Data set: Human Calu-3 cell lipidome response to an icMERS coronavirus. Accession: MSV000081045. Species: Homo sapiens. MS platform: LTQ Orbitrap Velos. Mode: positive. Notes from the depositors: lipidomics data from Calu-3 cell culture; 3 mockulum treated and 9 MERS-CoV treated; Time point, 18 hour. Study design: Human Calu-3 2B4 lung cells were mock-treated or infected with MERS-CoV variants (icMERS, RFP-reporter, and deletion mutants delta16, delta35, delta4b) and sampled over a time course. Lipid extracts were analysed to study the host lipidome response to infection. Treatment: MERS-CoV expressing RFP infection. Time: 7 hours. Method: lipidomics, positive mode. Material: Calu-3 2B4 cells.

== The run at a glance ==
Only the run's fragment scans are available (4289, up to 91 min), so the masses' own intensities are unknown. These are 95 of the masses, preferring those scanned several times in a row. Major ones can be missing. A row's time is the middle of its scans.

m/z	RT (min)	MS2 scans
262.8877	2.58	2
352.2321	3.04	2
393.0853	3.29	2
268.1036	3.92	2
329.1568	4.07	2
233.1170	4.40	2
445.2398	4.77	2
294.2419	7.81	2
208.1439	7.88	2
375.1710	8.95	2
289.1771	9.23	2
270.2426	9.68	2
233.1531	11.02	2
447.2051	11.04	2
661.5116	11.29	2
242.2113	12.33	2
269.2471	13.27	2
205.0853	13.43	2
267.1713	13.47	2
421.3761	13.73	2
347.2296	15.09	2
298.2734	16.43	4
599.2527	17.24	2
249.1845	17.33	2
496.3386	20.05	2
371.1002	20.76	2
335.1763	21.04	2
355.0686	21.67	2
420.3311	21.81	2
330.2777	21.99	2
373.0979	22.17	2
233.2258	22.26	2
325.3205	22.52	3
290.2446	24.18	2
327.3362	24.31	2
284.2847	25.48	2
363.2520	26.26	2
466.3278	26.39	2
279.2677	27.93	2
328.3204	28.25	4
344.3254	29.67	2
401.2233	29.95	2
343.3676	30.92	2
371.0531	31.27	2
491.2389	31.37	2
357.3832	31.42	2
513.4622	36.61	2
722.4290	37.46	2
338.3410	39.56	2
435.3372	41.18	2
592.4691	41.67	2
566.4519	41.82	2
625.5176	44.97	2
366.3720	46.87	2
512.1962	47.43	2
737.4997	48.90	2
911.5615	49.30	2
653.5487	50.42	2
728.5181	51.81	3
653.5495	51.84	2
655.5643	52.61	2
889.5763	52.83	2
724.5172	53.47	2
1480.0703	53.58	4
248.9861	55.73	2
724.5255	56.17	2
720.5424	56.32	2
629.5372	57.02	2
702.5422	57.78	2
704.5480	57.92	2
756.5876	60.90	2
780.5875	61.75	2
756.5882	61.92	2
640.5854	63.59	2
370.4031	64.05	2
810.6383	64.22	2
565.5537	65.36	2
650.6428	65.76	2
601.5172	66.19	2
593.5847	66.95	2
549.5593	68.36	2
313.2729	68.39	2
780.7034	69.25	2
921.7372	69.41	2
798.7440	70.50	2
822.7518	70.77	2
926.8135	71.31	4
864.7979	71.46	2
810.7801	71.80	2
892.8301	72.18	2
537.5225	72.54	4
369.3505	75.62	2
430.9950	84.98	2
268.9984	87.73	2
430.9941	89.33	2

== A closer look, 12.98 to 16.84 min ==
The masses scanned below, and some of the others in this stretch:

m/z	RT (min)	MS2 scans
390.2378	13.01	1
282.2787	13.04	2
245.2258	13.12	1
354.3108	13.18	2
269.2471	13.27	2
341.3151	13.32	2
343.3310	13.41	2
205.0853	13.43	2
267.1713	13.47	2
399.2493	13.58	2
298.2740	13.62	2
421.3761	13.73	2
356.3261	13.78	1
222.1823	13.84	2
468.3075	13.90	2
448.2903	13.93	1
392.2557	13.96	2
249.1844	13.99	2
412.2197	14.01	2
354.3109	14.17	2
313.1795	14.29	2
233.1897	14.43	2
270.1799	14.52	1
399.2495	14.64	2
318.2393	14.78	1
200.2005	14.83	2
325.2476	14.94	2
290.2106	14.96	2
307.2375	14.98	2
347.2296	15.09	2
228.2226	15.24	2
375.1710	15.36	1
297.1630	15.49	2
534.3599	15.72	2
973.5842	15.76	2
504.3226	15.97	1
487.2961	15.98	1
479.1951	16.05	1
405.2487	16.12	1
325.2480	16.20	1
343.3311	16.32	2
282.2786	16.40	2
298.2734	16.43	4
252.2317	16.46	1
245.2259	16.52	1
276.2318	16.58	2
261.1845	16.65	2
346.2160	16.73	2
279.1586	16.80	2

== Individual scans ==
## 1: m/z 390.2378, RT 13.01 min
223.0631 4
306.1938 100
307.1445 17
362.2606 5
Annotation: Best ion formula, uncertain: C21H32N3O4+. This scan alone may not settle the call.
Peak formulas, by exact mass: m/z 306.1938 C17H26N2O3+•

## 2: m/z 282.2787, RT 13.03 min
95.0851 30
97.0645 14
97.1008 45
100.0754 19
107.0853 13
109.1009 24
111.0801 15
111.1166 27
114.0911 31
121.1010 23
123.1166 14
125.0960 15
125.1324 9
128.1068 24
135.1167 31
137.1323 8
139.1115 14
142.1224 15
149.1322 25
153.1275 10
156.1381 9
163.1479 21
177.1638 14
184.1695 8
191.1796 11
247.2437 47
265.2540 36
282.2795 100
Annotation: Ion formula C18H36NO+; adduct and structure open.
Peak formulas, by exact mass: m/z 282.2795 C18H36NO+ (precursor); m/z 184.1695 C11H22NO+ loss of C7H14; m/z 156.1381 C9H18NO+; m/z 153.1275 C10H17O+; m/z 149.1322 C11H17+; m/z 142.1224 C8H16NO+; m/z 139.1115 C9H15O+; m/z 137.1323 C10H17+; m/z 135.1167 C10H15+; m/z 128.1068 C7H14NO+; m/z 125.1324 C9H17+; m/z 125.0960 C8H13O+; m/z 123.1166 C9H15+; m/z 121.1010 C9H13+; m/z 114.0911 C6H12NO+; m/z 111.1166 C8H15+; m/z 111.0801 C7H11O+; m/z 109.1009 C8H13+; m/z 107.0853 C8H11+; m/z 100.0754 C5H10NO+; m/z 97.1008 C7H13+; m/z 97.0645 C6H9O+; m/z 95.0851 C7H11+

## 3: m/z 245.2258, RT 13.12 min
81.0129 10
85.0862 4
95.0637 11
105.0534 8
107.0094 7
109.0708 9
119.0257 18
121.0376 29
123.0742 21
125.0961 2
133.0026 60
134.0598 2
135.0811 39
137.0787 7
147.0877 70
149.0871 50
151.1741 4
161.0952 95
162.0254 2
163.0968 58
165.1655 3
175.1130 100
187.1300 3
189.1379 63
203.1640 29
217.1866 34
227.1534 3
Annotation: Ion formula C18H29+; adduct and structure open. This scan alone may not settle the call. Much of the strong signal is not assigned to this ion.

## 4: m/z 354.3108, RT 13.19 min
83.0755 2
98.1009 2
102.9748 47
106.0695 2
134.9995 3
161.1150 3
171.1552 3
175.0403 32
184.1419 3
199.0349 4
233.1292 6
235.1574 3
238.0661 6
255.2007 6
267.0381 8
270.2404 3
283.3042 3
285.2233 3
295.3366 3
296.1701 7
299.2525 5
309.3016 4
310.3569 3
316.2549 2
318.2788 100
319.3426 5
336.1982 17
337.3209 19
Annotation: Reads as siloxane background ion. This scan alone may not settle the call.

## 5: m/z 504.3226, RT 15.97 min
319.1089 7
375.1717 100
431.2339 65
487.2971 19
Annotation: Best ion formula, uncertain: C29H47NO4P+.
Peak formulas, by exact mass: m/z 487.2971 C29H44O4P+ loss of NH3; m/z 431.2339 C25H36O4P+ loss of C4H11N; m/z 375.1717 C21H28O4P+; m/z 319.1089 C17H20O4P+
Ranked candidates for C29H43O4P [M+NH4]+: CC(C)(C)c1cc2c(c(C(C)(C)C)c1)OP(=O)(O)Oc1c(cc(C(C)(C)C)cc1C(C)(C)C)C2 47%; other 53%

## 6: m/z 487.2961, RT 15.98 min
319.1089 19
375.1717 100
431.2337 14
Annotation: [M+H]+ of C29H43O4P; best candidate, uncertain: CC(C)(C)c1cc2c(c(C(C)(C)C)c1)OP(=O)(O)Oc1c(cc(C(C)(C)C)cc1C(C)(C)C)C2.
Peak formulas, by exact mass: m/z 431.2337 C25H36O4P+ loss of C4H8; m/z 375.1717 C21H28O4P+; m/z 319.1089 C17H20O4P+
Ranked candidates for C29H43O4P [M+H]+: CC(C)(C)c1cc2c(c(C(C)(C)C)c1)OP(=O)(O)Oc1c(cc(C(C)(C)C)cc1C(C)(C)C)C2 54%; CC(C)(C)c1ccc2c(C(C)(C)C)c1Cc1c(C(C)(C)C)ccc(c1C(C)(C)C)OP(=O)(O)O2 4%; COP1(=O)Oc2c(cc(C(C)(C)C)cc2C(C)(C)C)-c2cc(C(C)(C)C)cc(C(C)(C)C)c2O1 4%; CC(C)(C)c1cc2c(c(C(C)(C)C)c1)Cc1c(cc(C(C)(C)C)cc1C(C)(C)C)OP(=O)(O)O2 4%; other 34%

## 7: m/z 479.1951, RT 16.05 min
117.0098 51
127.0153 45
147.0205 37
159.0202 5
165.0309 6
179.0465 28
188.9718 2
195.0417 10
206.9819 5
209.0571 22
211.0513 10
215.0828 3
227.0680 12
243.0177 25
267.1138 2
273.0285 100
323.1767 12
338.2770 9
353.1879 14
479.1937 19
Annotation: Ion C21H37O8P2+, likely [M+H]+ of C21H36O8P2; structure open.
Peak formulas, by exact mass: m/z 479.1937 C21H37O8P2+ (precursor); m/z 353.1879 C19H30O4P+; m/z 323.1767 C18H28O3P+; m/z 273.0285 C7H15O7P2+; m/z 243.0177 C6H13O6P2+; m/z 211.0513 C10H12O3P+; m/z 209.0571 C7H14O5P+; m/z 206.9819 C2H9O7P2+; m/z 195.0417 C6H12O5P+; m/z 179.0465 C6H12O4P+; m/z 165.0309 C5H10O4P+; m/z 159.0202 C6H8O3P+; m/z 147.0205 C5H8O3P+; m/z 127.0153 C2H8O4P+
Ranked candidates for C21H36O8P2 [M+H]+: COP(=O)(OC)OCC1(CO)COP(Oc2ccc(C(C)(C)C)cc2C(C)(C)C)OC1 (in silico) 13%; other 87%

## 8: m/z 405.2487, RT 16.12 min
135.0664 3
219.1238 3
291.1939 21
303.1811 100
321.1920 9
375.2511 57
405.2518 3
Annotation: Formula candidates: C21H33N4O4+, score 0.35.

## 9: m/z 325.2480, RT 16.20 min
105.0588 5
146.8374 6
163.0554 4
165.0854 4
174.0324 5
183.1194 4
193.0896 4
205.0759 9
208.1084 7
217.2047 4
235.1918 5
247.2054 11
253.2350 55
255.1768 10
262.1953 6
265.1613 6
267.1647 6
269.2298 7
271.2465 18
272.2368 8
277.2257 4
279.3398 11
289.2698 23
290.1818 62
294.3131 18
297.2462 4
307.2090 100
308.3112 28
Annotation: Best ion formula, uncertain: C18H33N2O3+. This scan alone may not settle the call. Much of the strong signal is not assigned to this ion.

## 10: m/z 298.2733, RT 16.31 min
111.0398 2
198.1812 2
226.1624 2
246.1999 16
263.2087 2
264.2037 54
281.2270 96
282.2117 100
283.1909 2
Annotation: Best ion formula, uncertain: C18H36NO2+. Much of the strong signal is not assigned to this ion.

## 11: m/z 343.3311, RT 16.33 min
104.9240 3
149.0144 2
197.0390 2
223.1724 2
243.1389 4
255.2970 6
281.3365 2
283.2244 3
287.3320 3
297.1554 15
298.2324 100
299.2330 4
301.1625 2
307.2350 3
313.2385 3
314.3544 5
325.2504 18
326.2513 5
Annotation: Best ion formula, uncertain: C20H43N2O2+. Much of the strong signal is not assigned to this ion.

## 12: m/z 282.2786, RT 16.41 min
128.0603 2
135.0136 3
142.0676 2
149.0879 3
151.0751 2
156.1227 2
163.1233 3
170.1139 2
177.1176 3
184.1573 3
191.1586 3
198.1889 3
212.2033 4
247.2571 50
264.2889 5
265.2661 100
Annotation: Best ion formula, uncertain: C18H36NO+. Much of the strong signal is not assigned to this ion.

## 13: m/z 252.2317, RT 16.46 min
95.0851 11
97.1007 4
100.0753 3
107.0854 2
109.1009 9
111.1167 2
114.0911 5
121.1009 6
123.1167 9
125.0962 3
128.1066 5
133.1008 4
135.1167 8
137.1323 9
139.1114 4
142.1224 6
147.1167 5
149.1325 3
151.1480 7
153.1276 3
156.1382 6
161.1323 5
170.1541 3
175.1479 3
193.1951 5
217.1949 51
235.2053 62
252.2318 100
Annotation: Ion C16H30NO+, likely [M+H]+ of C16H29NO; structure open.
Peak formulas, by exact mass: m/z 252.2318 C16H30NO+ (precursor); m/z 235.2053 C16H27O+ loss of NH3; m/z 217.1949 C16H25+ loss of H2O + NH3; m/z 193.1951 C14H25+ loss of C2H5NO; m/z 175.1479 C13H19+; m/z 170.1541 C10H20NO+ loss of C6H10; m/z 156.1382 C9H18NO+ loss of C7H12; m/z 153.1276 C10H17O+ loss of C6H13N; m/z 151.1480 C11H19+; m/z 149.1325 C11H17+; m/z 142.1224 C8H16NO+; m/z 139.1114 C9H15O+; m/z 137.1323 C10H17+; m/z 135.1167 C10H15+; m/z 133.1008 C10H13+; m/z 128.1066 C7H14NO+; m/z 125.0962 C8H13O+; m/z 123.1167 C9H15+; m/z 121.1009 C9H13+; m/z 114.0911 C6H12NO+; m/z 111.1167 C8H15+; m/z 109.1009 C8H13+; m/z 100.0753 C5H10NO+; m/z 97.1007 C7H13+; m/z 95.0851 C7H11+

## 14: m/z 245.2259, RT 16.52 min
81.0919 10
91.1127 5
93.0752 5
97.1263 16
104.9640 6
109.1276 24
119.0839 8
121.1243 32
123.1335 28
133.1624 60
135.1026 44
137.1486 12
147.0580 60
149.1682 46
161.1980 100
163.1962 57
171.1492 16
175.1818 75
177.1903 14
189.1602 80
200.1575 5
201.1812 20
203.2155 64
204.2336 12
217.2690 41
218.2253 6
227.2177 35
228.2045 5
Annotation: Ion formula C18H29+; adduct and structure open. This scan alone may not settle the call. Much of the strong signal is not assigned to this ion.

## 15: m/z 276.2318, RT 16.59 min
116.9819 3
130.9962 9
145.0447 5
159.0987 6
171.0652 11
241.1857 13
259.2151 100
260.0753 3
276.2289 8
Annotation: Ion formula C18H30NO+; adduct and structure open. This scan alone may not settle the call. Much of the strong signal is not assigned to this ion.

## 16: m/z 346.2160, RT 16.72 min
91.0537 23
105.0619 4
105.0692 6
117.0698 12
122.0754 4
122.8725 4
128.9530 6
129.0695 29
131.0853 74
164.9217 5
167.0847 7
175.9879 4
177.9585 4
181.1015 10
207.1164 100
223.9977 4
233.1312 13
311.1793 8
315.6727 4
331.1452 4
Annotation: Best ion formula, uncertain: C24H28NO+.
Peak formulas, by exact mass: m/z 311.1793 C24H23+ loss of H2O + NH3; m/z 233.1312 C18H17+; m/z 207.1164 C16H15+; m/z 181.1015 C14H13+; m/z 167.0847 C13H11+; m/z 131.0853 C10H11+; m/z 129.0695 C10H9+; m/z 117.0698 C9H9+; m/z 105.0692 C8H9+; m/z 91.0537 C7H7+

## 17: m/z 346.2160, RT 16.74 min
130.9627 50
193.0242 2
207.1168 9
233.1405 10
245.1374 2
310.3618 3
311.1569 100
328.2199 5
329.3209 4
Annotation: Best ion formula, uncertain: C24H28NO+. This scan alone may not settle the call. Much of the strong signal is not assigned to this ion.

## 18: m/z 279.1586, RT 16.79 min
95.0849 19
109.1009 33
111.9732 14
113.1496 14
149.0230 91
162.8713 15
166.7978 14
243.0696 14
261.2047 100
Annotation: Ion C16H23O4+, likely [M+H]+ of C16H22O4; structure open.

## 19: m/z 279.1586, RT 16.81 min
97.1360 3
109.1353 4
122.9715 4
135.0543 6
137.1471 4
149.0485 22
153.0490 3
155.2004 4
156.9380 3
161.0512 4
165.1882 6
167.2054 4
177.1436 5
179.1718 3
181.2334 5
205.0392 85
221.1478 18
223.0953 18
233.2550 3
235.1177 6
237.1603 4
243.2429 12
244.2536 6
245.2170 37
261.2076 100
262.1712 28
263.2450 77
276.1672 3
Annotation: Best ion formula, uncertain: C16H23O4+. This scan alone may not settle the call. Much of the strong signal is not assigned to this ion.

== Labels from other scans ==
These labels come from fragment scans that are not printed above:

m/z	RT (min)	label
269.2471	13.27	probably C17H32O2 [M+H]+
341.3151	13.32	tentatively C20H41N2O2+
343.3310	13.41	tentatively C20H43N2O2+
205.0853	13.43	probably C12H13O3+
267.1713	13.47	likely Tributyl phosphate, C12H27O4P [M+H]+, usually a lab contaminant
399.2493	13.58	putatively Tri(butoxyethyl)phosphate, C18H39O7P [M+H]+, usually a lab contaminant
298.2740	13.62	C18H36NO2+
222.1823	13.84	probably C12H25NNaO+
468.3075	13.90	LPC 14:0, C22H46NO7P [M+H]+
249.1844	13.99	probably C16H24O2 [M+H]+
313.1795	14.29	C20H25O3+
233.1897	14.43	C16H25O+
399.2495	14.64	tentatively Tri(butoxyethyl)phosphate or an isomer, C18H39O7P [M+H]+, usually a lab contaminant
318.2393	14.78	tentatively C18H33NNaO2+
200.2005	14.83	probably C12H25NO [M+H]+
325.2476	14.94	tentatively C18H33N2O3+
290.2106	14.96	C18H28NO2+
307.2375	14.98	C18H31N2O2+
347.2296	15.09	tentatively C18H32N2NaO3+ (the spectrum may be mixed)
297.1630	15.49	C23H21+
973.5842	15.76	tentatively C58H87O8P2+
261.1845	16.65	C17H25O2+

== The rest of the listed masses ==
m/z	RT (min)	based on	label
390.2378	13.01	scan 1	tentatively C21H32N3O4+
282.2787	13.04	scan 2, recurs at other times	C18H36NO+ (perhaps background, or a peak's tail)
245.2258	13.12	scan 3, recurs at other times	probably C18H29+ (the spectrum may be mixed) (perhaps background, or a peak's tail)
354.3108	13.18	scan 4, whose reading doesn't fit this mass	not assigned
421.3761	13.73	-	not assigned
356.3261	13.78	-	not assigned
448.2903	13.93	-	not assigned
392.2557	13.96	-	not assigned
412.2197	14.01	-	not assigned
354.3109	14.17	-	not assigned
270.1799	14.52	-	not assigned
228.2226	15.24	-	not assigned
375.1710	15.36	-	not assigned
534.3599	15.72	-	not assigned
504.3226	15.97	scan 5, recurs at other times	tentatively C29H47NO4P+ (perhaps background, or a peak's tail)
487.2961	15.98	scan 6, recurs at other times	tentatively CC(C)(C)c1cc2c(c(C(C)(C)C)c1)OP(=O)(O)Oc1c(cc(C(C)(C)C)cc1C(C)(C)C)C2, C29H43O4P [M+H]+, usually a lab contaminant (perhaps background, or a peak's tail)
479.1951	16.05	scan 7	probably C21H36O8P2 [M+H]+
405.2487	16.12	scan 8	not assigned
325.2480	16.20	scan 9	tentatively C18H33N2O3+ (the spectrum may be mixed)
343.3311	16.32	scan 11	tentatively C20H43N2O2+ (the spectrum may be mixed)
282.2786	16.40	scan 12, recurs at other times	tentatively C18H36NO+ (the spectrum may be mixed) (perhaps background, or a peak's tail)
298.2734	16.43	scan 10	tentatively C18H36NO2+ (the spectrum may be mixed)
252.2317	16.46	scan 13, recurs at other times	probably C16H29NO [M+H]+ (perhaps background, or a peak's tail)
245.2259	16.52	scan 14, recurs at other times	probably C18H29+ (the spectrum may be mixed) (perhaps background, or a peak's tail)
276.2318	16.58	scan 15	probably C18H30NO+ (the spectrum may be mixed)
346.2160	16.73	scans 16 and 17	tentatively C24H28NO+
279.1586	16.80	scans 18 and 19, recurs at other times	probably C16H22O4 [M+H]+ (perhaps background, or a peak's tail)